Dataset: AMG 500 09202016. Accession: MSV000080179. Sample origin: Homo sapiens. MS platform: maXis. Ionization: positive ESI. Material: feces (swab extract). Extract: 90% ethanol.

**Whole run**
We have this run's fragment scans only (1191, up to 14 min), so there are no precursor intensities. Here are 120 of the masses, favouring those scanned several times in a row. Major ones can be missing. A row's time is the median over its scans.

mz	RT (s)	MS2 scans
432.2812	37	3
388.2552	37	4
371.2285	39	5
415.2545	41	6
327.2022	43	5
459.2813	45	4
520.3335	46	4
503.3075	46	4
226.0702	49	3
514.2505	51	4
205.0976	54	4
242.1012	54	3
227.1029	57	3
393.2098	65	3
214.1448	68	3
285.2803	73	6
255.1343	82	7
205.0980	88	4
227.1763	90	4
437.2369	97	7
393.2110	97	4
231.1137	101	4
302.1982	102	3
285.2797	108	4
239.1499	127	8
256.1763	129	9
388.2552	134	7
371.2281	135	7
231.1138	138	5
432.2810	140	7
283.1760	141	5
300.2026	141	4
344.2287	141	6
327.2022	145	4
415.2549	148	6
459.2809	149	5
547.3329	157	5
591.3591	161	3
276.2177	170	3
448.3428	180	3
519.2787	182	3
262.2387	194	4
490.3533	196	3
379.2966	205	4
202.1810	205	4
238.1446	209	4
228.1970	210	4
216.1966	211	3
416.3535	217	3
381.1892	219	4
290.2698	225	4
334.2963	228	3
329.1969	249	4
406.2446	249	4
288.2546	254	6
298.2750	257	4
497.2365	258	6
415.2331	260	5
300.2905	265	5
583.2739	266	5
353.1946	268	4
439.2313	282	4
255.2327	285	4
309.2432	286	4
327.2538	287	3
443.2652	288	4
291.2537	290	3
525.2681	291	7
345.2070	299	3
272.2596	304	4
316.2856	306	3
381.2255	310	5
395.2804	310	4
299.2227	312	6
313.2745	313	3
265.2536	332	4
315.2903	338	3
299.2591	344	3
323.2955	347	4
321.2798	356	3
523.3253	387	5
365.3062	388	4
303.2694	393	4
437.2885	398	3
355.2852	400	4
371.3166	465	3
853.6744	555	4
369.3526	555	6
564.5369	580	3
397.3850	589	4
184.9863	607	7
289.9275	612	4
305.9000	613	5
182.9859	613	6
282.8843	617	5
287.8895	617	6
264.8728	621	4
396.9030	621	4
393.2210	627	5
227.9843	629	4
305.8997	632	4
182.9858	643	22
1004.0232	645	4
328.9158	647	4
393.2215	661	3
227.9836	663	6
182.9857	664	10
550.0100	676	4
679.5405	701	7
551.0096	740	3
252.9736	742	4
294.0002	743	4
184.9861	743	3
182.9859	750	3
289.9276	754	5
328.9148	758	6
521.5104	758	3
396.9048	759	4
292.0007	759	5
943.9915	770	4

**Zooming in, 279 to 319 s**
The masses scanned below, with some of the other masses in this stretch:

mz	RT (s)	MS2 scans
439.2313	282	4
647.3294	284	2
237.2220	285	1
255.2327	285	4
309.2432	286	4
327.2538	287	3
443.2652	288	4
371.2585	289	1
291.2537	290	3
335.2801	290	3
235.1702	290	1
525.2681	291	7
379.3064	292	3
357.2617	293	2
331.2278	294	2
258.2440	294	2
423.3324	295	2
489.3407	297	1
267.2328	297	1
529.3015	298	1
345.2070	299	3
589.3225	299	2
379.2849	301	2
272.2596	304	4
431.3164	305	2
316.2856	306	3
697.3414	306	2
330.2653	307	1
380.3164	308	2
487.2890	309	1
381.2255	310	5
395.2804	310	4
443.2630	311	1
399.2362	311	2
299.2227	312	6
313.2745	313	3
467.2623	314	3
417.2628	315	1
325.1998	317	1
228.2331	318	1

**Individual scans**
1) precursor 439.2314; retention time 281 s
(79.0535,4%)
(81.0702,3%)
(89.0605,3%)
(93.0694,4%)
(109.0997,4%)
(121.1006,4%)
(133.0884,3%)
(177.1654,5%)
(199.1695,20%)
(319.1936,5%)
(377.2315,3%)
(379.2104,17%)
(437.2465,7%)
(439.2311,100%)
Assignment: Ion C21H36NaO8+, likely [M+Na]+ of C21H36O8; structure open. (p = 0.93). Likely class: Carboxylic acids and derivatives.
Peak formulas, by exact mass:
- m/z 79.0535 C6H7+
- m/z 81.0702 C6H9+
- m/z 89.0605 C4H9O2+
- m/z 93.0694 C7H9+
- m/z 121.1006 C9H13+
- m/z 199.1695 C12H23O2+
- m/z 377.2315 C20H34NaO5+
- m/z 379.2104 C19H32NaO6+
- m/z 439.2311 C21H36NaO8+ precursor

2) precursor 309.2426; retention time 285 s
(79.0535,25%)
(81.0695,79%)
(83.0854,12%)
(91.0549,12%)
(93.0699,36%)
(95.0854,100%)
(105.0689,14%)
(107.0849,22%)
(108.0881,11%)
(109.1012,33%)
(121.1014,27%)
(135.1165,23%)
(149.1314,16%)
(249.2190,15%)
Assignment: The ion is C19H33O3+. (p = 1.00).
Peak formulas, by exact mass:
- m/z 79.0535 C6H7+
- m/z 81.0695 C6H9+
- m/z 83.0854 C6H11+
- m/z 91.0549 C7H7+
- m/z 93.0699 C7H9+
- m/z 95.0854 C7H11+
- m/z 107.0849 C8H11+
- m/z 109.1012 C8H13+
- m/z 121.1014 C9H13+
- m/z 135.1165 C10H15+

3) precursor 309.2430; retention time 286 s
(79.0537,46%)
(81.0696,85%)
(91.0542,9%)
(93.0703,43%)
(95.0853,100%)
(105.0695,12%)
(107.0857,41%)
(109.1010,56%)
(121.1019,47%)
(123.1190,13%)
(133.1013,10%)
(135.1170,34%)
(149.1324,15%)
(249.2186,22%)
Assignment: The ion is C19H33O3+. (p = 1.00).
Peak formulas, by exact mass:
- m/z 79.0537 C6H7+
- m/z 81.0696 C6H9+
- m/z 91.0542 C7H7+
- m/z 93.0703 C7H9+
- m/z 95.0853 C7H11+
- m/z 105.0695 C8H9+
- m/z 107.0857 C8H11+
- m/z 109.1010 C8H13+
- m/z 121.1019 C9H13+
- m/z 133.1013 C10H13+
- m/z 135.1170 C10H15+
- m/z 149.1324 C11H17+

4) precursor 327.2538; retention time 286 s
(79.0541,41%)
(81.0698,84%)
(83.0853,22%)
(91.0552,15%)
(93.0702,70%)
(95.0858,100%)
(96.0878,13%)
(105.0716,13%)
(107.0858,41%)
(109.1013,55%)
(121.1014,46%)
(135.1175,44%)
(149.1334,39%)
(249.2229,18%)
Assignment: Ion C19H35O4+, likely [M+H]+ of C19H34O4; structure open. (p = 0.82). Likely class: Fatty Acyls.
Peak formulas, by exact mass:
- m/z 79.0541 C6H7+
- m/z 81.0698 C6H9+
- m/z 83.0853 C6H11+
- m/z 91.0552 C7H7+
- m/z 93.0702 C7H9+
- m/z 95.0858 C7H11+
- m/z 107.0858 C8H11+
- m/z 109.1013 C8H13+
- m/z 121.1014 C9H13+
- m/z 135.1175 C10H15+
- m/z 149.1334 C11H17+

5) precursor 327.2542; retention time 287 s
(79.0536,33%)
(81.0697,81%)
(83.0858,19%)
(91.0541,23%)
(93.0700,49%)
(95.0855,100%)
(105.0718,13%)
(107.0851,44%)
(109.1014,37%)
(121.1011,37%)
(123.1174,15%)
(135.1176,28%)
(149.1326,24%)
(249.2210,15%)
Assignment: Ion C19H35O4+, likely [M+H]+ of C19H34O4; structure open. (p = 0.82). Likely class: Fatty Acyls.
Peak formulas, by exact mass:
- m/z 79.0536 C6H7+
- m/z 81.0697 C6H9+
- m/z 83.0858 C6H11+
- m/z 91.0541 C7H7+
- m/z 93.0700 C7H9+
- m/z 95.0855 C7H11+
- m/z 107.0851 C8H11+
- m/z 109.1014 C8H13+
- m/z 121.1011 C9H13+
- m/z 123.1174 C9H15+
- m/z 135.1176 C10H15+
- m/z 149.1326 C11H17+
- m/z 249.2210 C17H29O+

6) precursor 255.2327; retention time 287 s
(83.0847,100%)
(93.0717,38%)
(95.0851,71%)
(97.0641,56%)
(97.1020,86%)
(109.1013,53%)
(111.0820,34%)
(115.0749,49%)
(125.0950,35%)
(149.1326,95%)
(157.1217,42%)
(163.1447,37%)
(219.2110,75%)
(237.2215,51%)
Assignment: The ion is C16H31O2+. (p = 1.00). Likely class: Fatty Acyls.
Peak formulas, by exact mass:
- m/z 83.0847 C6H11+
- m/z 95.0851 C7H11+
- m/z 97.0641 C6H9O+
- m/z 97.1020 C7H13+
- m/z 109.1013 C8H13+
- m/z 115.0749 C6H11O2+
- m/z 157.1217 C9H17O2+
- m/z 219.2110 C16H27+
- m/z 237.2215 C16H29O+

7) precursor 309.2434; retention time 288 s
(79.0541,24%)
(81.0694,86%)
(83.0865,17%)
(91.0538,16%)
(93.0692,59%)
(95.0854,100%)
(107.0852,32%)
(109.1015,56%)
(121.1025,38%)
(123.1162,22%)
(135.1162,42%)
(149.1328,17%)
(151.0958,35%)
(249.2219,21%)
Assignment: Comes out with scan 4, and together they fit one molecule, C19H34O4, as [M+H]+ there and [M+H-H2O]+ here. So this ion is probably C19H33O3+.
Peak formulas, by exact mass:
- m/z 79.0541 C6H7+
- m/z 81.0694 C6H9+
- m/z 83.0865 C6H11+
- m/z 91.0538 C7H7+
- m/z 93.0692 C7H9+
- m/z 95.0854 C7H11+
- m/z 107.0852 C8H11+
- m/z 109.1015 C8H13+
- m/z 123.1162 C9H15+
- m/z 135.1162 C10H15+
- m/z 149.1328 C11H17+
- m/z 249.2219 C17H29O+

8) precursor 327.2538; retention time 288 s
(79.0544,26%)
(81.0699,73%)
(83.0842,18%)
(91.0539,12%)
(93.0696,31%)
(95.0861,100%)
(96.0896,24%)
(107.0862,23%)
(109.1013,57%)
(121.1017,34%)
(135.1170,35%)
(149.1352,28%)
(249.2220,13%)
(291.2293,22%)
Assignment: Ion C19H35O4+, likely [M+H]+ of C19H34O4; structure open. (p = 0.81). Likely class: Fatty Acyls.
Peak formulas, by exact mass:
- m/z 79.0544 C6H7+
- m/z 81.0699 C6H9+
- m/z 91.0539 C7H7+
- m/z 93.0696 C7H9+
- m/z 95.0861 C7H11+
- m/z 107.0862 C8H11+
- m/z 109.1013 C8H13+
- m/z 121.1017 C9H13+
- m/z 135.1170 C10H15+
- m/z 249.2220 C17H29O+

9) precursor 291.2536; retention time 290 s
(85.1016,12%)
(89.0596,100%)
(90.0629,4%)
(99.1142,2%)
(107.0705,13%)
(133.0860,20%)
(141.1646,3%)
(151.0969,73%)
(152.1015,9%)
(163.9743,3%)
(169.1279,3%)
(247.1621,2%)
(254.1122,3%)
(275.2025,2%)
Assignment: Ion C16H35O4+, likely [M+H]+ of C16H34O4; structure open. (p = 0.95). Likely class: Organooxygen compounds.
Peak formulas, by exact mass:
- m/z 85.1016 C6H13+
- m/z 107.0705 C4H11O3+
- m/z 151.0969 C6H15O4+

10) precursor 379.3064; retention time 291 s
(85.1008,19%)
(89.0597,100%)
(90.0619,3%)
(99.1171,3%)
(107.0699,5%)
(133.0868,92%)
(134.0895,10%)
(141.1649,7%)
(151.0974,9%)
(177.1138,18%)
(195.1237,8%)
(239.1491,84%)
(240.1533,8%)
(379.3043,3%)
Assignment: Level 3: related to the [M+H]+ ion of Laureth-5, CCCCCCCCCCCCOCCOCCOCCOCCOCCO, with -C2H4 (-28.0313 Da). That gives C20H42O6 ([M+H]+). Reads as C2H4 fewer (chain two carbons shorter). The formula is firmer than the structure.
Peak formulas, by exact mass:
- m/z 85.1008 C6H13+
- m/z 89.0597 C4H9O2+
- m/z 99.1171 C7H15+
- m/z 133.0868 C6H13O3+
- m/z 141.1649 C10H21+
- m/z 151.0974 C6H15O4+
- m/z 195.1237 C8H19O5+
- m/z 239.1491 C10H23O6+
- m/z 379.3043 C20H43O6+ precursor

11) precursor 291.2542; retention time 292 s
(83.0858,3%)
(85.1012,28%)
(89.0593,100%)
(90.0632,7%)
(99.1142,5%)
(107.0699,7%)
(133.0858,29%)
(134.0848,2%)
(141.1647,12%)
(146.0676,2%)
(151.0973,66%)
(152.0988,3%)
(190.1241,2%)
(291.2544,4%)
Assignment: Ion C16H35O4+, likely [M+H]+ of C16H34O4; structure open. (p = 0.97). Likely class: Organooxygen compounds.
Peak formulas, by exact mass:
- m/z 85.1012 C6H13+
- m/z 107.0699 C4H11O3+
- m/z 141.1647 C10H21+
- m/z 151.0973 C6H15O4+
- m/z 291.2544 C16H35O4+ precursor

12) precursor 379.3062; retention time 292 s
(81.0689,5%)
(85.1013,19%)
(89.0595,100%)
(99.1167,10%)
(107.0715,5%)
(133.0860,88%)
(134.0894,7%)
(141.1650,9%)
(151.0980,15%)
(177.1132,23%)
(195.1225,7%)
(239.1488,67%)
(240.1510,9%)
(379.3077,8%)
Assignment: Level 3: related to the [M+H]+ ion of Laureth-5, CCCCCCCCCCCCOCCOCCOCCOCCOCCO, with -C2H4 (-28.0313 Da). Ion C20H43O6+, neutral C20H42O6. Likely change: C2H4 fewer (chain two carbons shorter). Treat the relationship as a lead only.
Peak formulas, by exact mass:
- m/z 85.1013 C6H13+
- m/z 89.0595 C4H9O2+
- m/z 99.1167 C7H15+
- m/z 133.0860 C6H13O3+
- m/z 177.1132 C8H17O4+
- m/z 195.1225 C8H19O5+
- m/z 239.1488 C10H23O6+
- m/z 379.3077 C20H43O6+ precursor

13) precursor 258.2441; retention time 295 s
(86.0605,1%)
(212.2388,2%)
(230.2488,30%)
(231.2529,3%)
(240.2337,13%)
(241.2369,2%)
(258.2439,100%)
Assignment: Ion C15H32NO2+, likely [M+H]+ of C15H31NO2; structure open. (p = 0.95).
Peak formulas, by exact mass:
- m/z 230.2488 C14H32NO+
- m/z 240.2337 C15H30NO+
- m/z 258.2439 C15H32NO2+ precursor

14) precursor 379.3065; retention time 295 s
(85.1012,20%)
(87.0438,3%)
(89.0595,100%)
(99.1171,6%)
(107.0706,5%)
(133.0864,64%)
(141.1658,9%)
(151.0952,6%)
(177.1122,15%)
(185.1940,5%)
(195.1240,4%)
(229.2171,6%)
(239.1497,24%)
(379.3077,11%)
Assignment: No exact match. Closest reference: Laureth-5, CCCCCCCCCCCCOCCOCCOCCOCCOCCO ([M+H]+ 407.3367), shifted by -28.0313 (-C2H4). Formula C20H42O6, [M+H]+. Likely change: C2H4 fewer (chain two carbons shorter). The formula is firmer than the structure.
Peak formulas, by exact mass:
- m/z 85.1012 C6H13+
- m/z 89.0595 C4H9O2+
- m/z 99.1171 C7H15+
- m/z 133.0864 C6H13O3+
- m/z 177.1122 C8H17O4+
- m/z 239.1497 C10H23O6+
- m/z 379.3077 C20H43O6+ precursor

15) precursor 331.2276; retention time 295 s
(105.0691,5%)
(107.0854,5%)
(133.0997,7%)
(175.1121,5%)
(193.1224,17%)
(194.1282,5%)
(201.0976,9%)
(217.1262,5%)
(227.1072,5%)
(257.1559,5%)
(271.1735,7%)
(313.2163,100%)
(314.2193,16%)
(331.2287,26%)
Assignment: Neutral losses: H2O to 313.2163. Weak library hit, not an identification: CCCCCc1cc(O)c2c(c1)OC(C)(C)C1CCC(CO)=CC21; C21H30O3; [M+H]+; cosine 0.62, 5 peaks.

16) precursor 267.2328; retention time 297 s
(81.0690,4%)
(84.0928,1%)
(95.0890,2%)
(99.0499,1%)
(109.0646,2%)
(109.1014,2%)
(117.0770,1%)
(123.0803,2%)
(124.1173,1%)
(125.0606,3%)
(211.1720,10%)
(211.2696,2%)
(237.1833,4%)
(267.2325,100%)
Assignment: Ion C17H31O2+, likely [M+H]+ of C17H30O2; structure open.

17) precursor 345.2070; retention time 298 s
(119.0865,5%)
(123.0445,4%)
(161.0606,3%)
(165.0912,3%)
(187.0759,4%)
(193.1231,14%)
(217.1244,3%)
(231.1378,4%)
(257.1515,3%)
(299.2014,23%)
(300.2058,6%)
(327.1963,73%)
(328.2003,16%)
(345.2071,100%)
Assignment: Tentative: 11-Nor-9-carboxy-.DELTA.9-THC (C21H28O4, [M+H]+), CCCCCc1cc(O)c2c(c1)OC(C)(C)C1CCC(C(=O)O)=CC21, or a close isomer. Class: Organoheterocyclic compounds / Benzopyrans.
Peak formulas, by exact mass:
- m/z 123.0445 C7H7O2+
- m/z 165.0912 C10H13O2+
- m/z 193.1231 C12H17O2+
- m/z 299.2014 C20H27O2+
- m/z 327.1963 C21H27O3+
- m/z 345.2071 C21H29O4+ precursor

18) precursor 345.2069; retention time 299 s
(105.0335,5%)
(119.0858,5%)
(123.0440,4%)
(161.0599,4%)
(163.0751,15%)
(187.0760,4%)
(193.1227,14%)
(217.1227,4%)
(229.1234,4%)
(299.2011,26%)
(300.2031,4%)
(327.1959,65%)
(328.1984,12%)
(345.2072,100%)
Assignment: [M+H]+ of C21H28O4. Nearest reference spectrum 11-Nor-9-carboxy-.DELTA.9-THC, Oc1cc(CCCCC)cc2c1C1C=C(C(=O)O)CCC1C(C)(C)O2; the fit is partial, so an isomer is as likely. Belongs to Organoheterocyclic compounds > Benzopyrans.
Peak formulas, by exact mass:
- m/z 119.0858 C9H11+
- m/z 123.0440 C7H7O2+
- m/z 187.0760 C12H11O2+
- m/z 193.1227 C12H17O2+
- m/z 217.1227 C14H17O2+
- m/z 229.1234 C15H17O2+
- m/z 299.2011 C20H27O2+
- m/z 327.1959 C21H27O3+
- m/z 345.2072 C21H29O4+ precursor

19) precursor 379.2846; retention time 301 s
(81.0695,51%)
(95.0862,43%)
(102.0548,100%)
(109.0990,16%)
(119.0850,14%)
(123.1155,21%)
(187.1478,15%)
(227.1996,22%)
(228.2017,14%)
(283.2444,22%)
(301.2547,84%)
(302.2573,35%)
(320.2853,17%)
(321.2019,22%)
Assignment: Tentative composition C23H39O4+.

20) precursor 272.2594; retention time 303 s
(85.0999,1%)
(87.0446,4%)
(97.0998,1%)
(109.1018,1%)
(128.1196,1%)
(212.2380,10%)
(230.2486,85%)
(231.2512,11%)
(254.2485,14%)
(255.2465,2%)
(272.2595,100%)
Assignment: The ion is C16H34NO2+. (p = 1.00). Likely class: Carboxylic acids and derivatives. Possibly formed in the source.
Peak formulas, by exact mass:
- m/z 87.0446 C4H7O2+
- m/z 212.2380 C14H30N+
- m/z 230.2486 C14H32NO+
- m/z 254.2485 C16H32NO+
- m/z 272.2595 C16H34NO2+ precursor

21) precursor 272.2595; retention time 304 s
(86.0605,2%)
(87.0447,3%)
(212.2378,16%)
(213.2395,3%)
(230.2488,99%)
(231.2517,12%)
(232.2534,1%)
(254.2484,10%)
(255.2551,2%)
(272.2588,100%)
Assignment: The ion is C16H34NO2+. (p = 1.00). Likely class: Carboxylic acids and derivatives. Possibly formed in the source.
Peak formulas, by exact mass:
- m/z 212.2378 C14H30N+
- m/z 230.2488 C14H32NO+
- m/z 254.2484 C16H32NO+
- m/z 272.2588 C16H34NO2+ precursor

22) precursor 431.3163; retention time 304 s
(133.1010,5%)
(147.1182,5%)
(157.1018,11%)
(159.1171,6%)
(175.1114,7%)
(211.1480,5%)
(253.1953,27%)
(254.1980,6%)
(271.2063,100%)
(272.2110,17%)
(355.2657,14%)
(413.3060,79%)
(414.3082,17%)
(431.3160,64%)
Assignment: Ion C27H43O4+, likely [M+H]+ of C27H42O4; structure open. (p = 0.98). Likely class: Steroids and steroid derivatives.
Peak formulas, by exact mass:
- m/z 133.1010 C10H13+
- m/z 157.1018 C12H13+
- m/z 159.1171 C12H15+
- m/z 175.1114 C12H15O+
- m/z 211.1480 C16H19+
- m/z 253.1953 C19H25+
- m/z 271.2063 C19H27O+
- m/z 413.3060 C27H41O3+

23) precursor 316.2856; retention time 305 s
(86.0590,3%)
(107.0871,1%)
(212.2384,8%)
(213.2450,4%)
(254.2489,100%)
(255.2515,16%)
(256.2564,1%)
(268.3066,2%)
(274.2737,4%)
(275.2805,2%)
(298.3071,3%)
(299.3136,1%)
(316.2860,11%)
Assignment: Ion C18H38NO3+, likely [M+H]+ of C18H37NO3; structure open. (p = 0.97). Likely class: Carboxylic acids and derivatives.
Ranked candidates for C18H37NO3 [M+H]+:
- CCCCCCCCCCCCN(CCOCCO)C(C)=O (in silico): 0.16
- other: 0.84
Peak formulas, by exact mass:
- m/z 212.2384 C14H30N+
- m/z 254.2489 C16H32NO+
- m/z 316.2860 C18H38NO3+ precursor

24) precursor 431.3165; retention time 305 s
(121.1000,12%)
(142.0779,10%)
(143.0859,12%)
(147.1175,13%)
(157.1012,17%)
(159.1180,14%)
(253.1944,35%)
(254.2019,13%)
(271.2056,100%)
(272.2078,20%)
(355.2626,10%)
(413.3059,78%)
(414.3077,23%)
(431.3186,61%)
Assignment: The ion is C27H43O4+. (p = 1.00). Likely class: Steroids and steroid derivatives.
Peak formulas, by exact mass:
- m/z 142.0779 C11H10+•
- m/z 143.0859 C11H11+
- m/z 147.1175 C11H15+
- m/z 157.1012 C12H13+
- m/z 159.1180 C12H15+
- m/z 253.1944 C19H25+
- m/z 271.2056 C19H27O+
- m/z 355.2626 C24H35O2+
- m/z 413.3059 C27H41O3+
- m/z 431.3186 C27H43O4+ precursor

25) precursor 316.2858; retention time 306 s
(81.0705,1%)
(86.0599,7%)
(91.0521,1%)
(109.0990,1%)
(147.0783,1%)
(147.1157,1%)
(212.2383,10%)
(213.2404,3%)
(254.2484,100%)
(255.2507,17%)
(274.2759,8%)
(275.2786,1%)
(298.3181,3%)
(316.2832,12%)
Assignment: Ion C18H38NO3+, likely [M+H]+ of C18H37NO3; structure open. (p = 0.97). Likely class: Carboxylic acids and derivatives.
Ranked candidates for C18H37NO3 [M+H]+:
- CCCCCCCCCCCCN(CCOCCO)C(C)=O (in silico): 0.16
- other: 0.84
Peak formulas, by exact mass:
- m/z 86.0599 C4H8NO+
- m/z 212.2383 C14H30N+
- m/z 254.2484 C16H32NO+
- m/z 316.2832 C18H38NO3+ precursor

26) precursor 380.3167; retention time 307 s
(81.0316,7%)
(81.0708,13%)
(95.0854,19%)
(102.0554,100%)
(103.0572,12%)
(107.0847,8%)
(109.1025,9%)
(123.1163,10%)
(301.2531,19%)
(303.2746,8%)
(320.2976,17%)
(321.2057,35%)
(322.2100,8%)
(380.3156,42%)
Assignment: The ion is C23H42NO3+. (p = 0.99).
Peak formulas, by exact mass:
- m/z 81.0708 C6H9+
- m/z 95.0854 C7H11+
- m/z 102.0554 C4H8NO2+
- m/z 107.0847 C8H11+
- m/z 123.1163 C9H15+
- m/z 301.2531 C21H33O+
- m/z 380.3156 C23H42NO3+ precursor

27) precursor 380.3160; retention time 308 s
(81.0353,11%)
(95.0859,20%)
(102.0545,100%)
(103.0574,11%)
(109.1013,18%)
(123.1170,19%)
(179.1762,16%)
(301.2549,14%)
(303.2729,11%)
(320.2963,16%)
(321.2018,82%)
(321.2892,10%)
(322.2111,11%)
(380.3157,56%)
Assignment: Tentative composition C23H42NO3+. (p = 0.82).
Peak formulas, by exact mass:
- m/z 95.0859 C7H11+
- m/z 102.0545 C4H8NO2+
- m/z 109.1013 C8H13+
- m/z 123.1170 C9H15+
- m/z 320.2963 C21H38NO+
- m/z 380.3157 C23H42NO3+ precursor

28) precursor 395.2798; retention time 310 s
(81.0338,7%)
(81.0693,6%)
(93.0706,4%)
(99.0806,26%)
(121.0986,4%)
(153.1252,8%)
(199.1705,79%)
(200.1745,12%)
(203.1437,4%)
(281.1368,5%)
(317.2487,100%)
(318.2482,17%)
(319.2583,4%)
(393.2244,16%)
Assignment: Tentative composition C23H39O5+. This scan alone may not settle the call. (p = 0.78).
Peak formulas, by exact mass:
- m/z 81.0338 C5H5O+
- m/z 81.0693 C6H9+
- m/z 99.0806 C6H11O+
- m/z 317.2487 C21H33O2+

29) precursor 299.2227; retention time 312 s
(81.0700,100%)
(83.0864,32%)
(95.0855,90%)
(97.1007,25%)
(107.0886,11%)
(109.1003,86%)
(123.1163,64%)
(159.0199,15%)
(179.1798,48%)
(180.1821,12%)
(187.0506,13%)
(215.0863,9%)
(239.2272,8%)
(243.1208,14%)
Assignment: Ion C17H31O4+, likely [M+H]+ of C17H30O4; structure open. (p = 0.94).
Peak formulas, by exact mass:
- m/z 81.0700 C6H9+
- m/z 83.0864 C6H11+
- m/z 95.0855 C7H11+
- m/z 97.1007 C7H13+
- m/z 123.1163 C9H15+
- m/z 179.1798 C13H23+

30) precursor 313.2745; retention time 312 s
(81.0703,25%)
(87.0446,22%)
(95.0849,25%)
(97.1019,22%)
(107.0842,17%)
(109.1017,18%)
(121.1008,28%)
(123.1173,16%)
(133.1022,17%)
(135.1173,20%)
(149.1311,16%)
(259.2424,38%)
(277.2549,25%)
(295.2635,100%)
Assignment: The ion is C19H37O3+. (p = 0.99).
Peak formulas, by exact mass:
- m/z 81.0703 C6H9+
- m/z 87.0446 C4H7O2+
- m/z 95.0849 C7H11+
- m/z 97.1019 C7H13+
- m/z 109.1017 C8H13+
- m/z 121.1008 C9H13+
- m/z 123.1173 C9H15+
- m/z 133.1022 C10H13+
- m/z 135.1173 C10H15+
- m/z 259.2424 C19H31+
- m/z 295.2635 C19H35O2+

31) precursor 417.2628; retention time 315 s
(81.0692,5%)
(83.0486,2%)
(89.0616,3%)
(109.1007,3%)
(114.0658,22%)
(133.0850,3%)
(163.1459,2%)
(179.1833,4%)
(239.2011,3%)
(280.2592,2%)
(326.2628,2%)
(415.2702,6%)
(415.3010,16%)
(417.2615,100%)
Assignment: Fragments with one fitting formula: 114.0658 C4H8N3O+, 109.1007 C8H13+, 81.0692 C6H9+.

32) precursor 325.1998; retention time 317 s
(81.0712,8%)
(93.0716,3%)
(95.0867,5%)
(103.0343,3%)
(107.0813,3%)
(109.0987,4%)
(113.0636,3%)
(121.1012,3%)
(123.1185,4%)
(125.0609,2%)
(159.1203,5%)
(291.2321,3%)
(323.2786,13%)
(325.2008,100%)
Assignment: The ion is C16H30NaO5+. This ion alone may not settle the call.

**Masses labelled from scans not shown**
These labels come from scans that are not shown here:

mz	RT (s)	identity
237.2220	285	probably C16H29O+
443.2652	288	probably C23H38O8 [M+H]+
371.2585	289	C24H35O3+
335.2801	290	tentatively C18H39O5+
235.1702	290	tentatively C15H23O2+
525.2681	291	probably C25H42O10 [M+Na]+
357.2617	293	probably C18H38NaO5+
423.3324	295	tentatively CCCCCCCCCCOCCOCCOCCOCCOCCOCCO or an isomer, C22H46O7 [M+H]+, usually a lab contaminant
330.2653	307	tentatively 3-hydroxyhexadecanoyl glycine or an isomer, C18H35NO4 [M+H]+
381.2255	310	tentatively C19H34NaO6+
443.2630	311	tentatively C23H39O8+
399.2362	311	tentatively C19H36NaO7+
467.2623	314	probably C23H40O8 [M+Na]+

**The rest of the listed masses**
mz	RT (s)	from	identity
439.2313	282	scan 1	probably C21H36O8 [M+Na]+
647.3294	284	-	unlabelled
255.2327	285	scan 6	C16H31O2+
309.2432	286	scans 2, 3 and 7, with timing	probably [M+H-H2O]+ of the molecule that gives 327.2538 (C19H34O4)
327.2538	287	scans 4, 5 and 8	probably C19H34O4 [M+H]+
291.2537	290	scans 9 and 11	probably C16H34O4 [M+H]+
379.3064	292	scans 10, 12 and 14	probably C20H42O6 [M+H]+
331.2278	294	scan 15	unlabelled
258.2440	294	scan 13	probably C15H31NO2 [M+H]+
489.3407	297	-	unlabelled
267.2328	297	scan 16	probably C17H30O2 [M+H]+
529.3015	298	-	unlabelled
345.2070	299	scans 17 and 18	tentatively 11-Nor-9-carboxy-.DELTA.9-THC or an isomer, C21H28O4 [M+H]+
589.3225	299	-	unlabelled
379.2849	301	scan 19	tentatively C23H39O4+
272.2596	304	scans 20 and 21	C16H34NO2+
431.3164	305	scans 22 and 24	probably C27H42O4 [M+H]+
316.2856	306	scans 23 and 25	probably C18H37NO3 [M+H]+
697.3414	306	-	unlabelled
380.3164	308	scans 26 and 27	C23H42NO3+
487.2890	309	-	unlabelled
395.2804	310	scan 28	tentatively C23H39O5+
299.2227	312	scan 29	probably C17H30O4 [M+H]+
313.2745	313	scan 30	C19H37O3+
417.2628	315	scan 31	unlabelled
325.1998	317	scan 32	probably C16H30NaO5+
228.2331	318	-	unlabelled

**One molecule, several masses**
- At 287 s, 2 masses probably come from one molecule, C19H34O4: 327.2538 [M+H]+ and 309.2432 [M+H-H2O]+.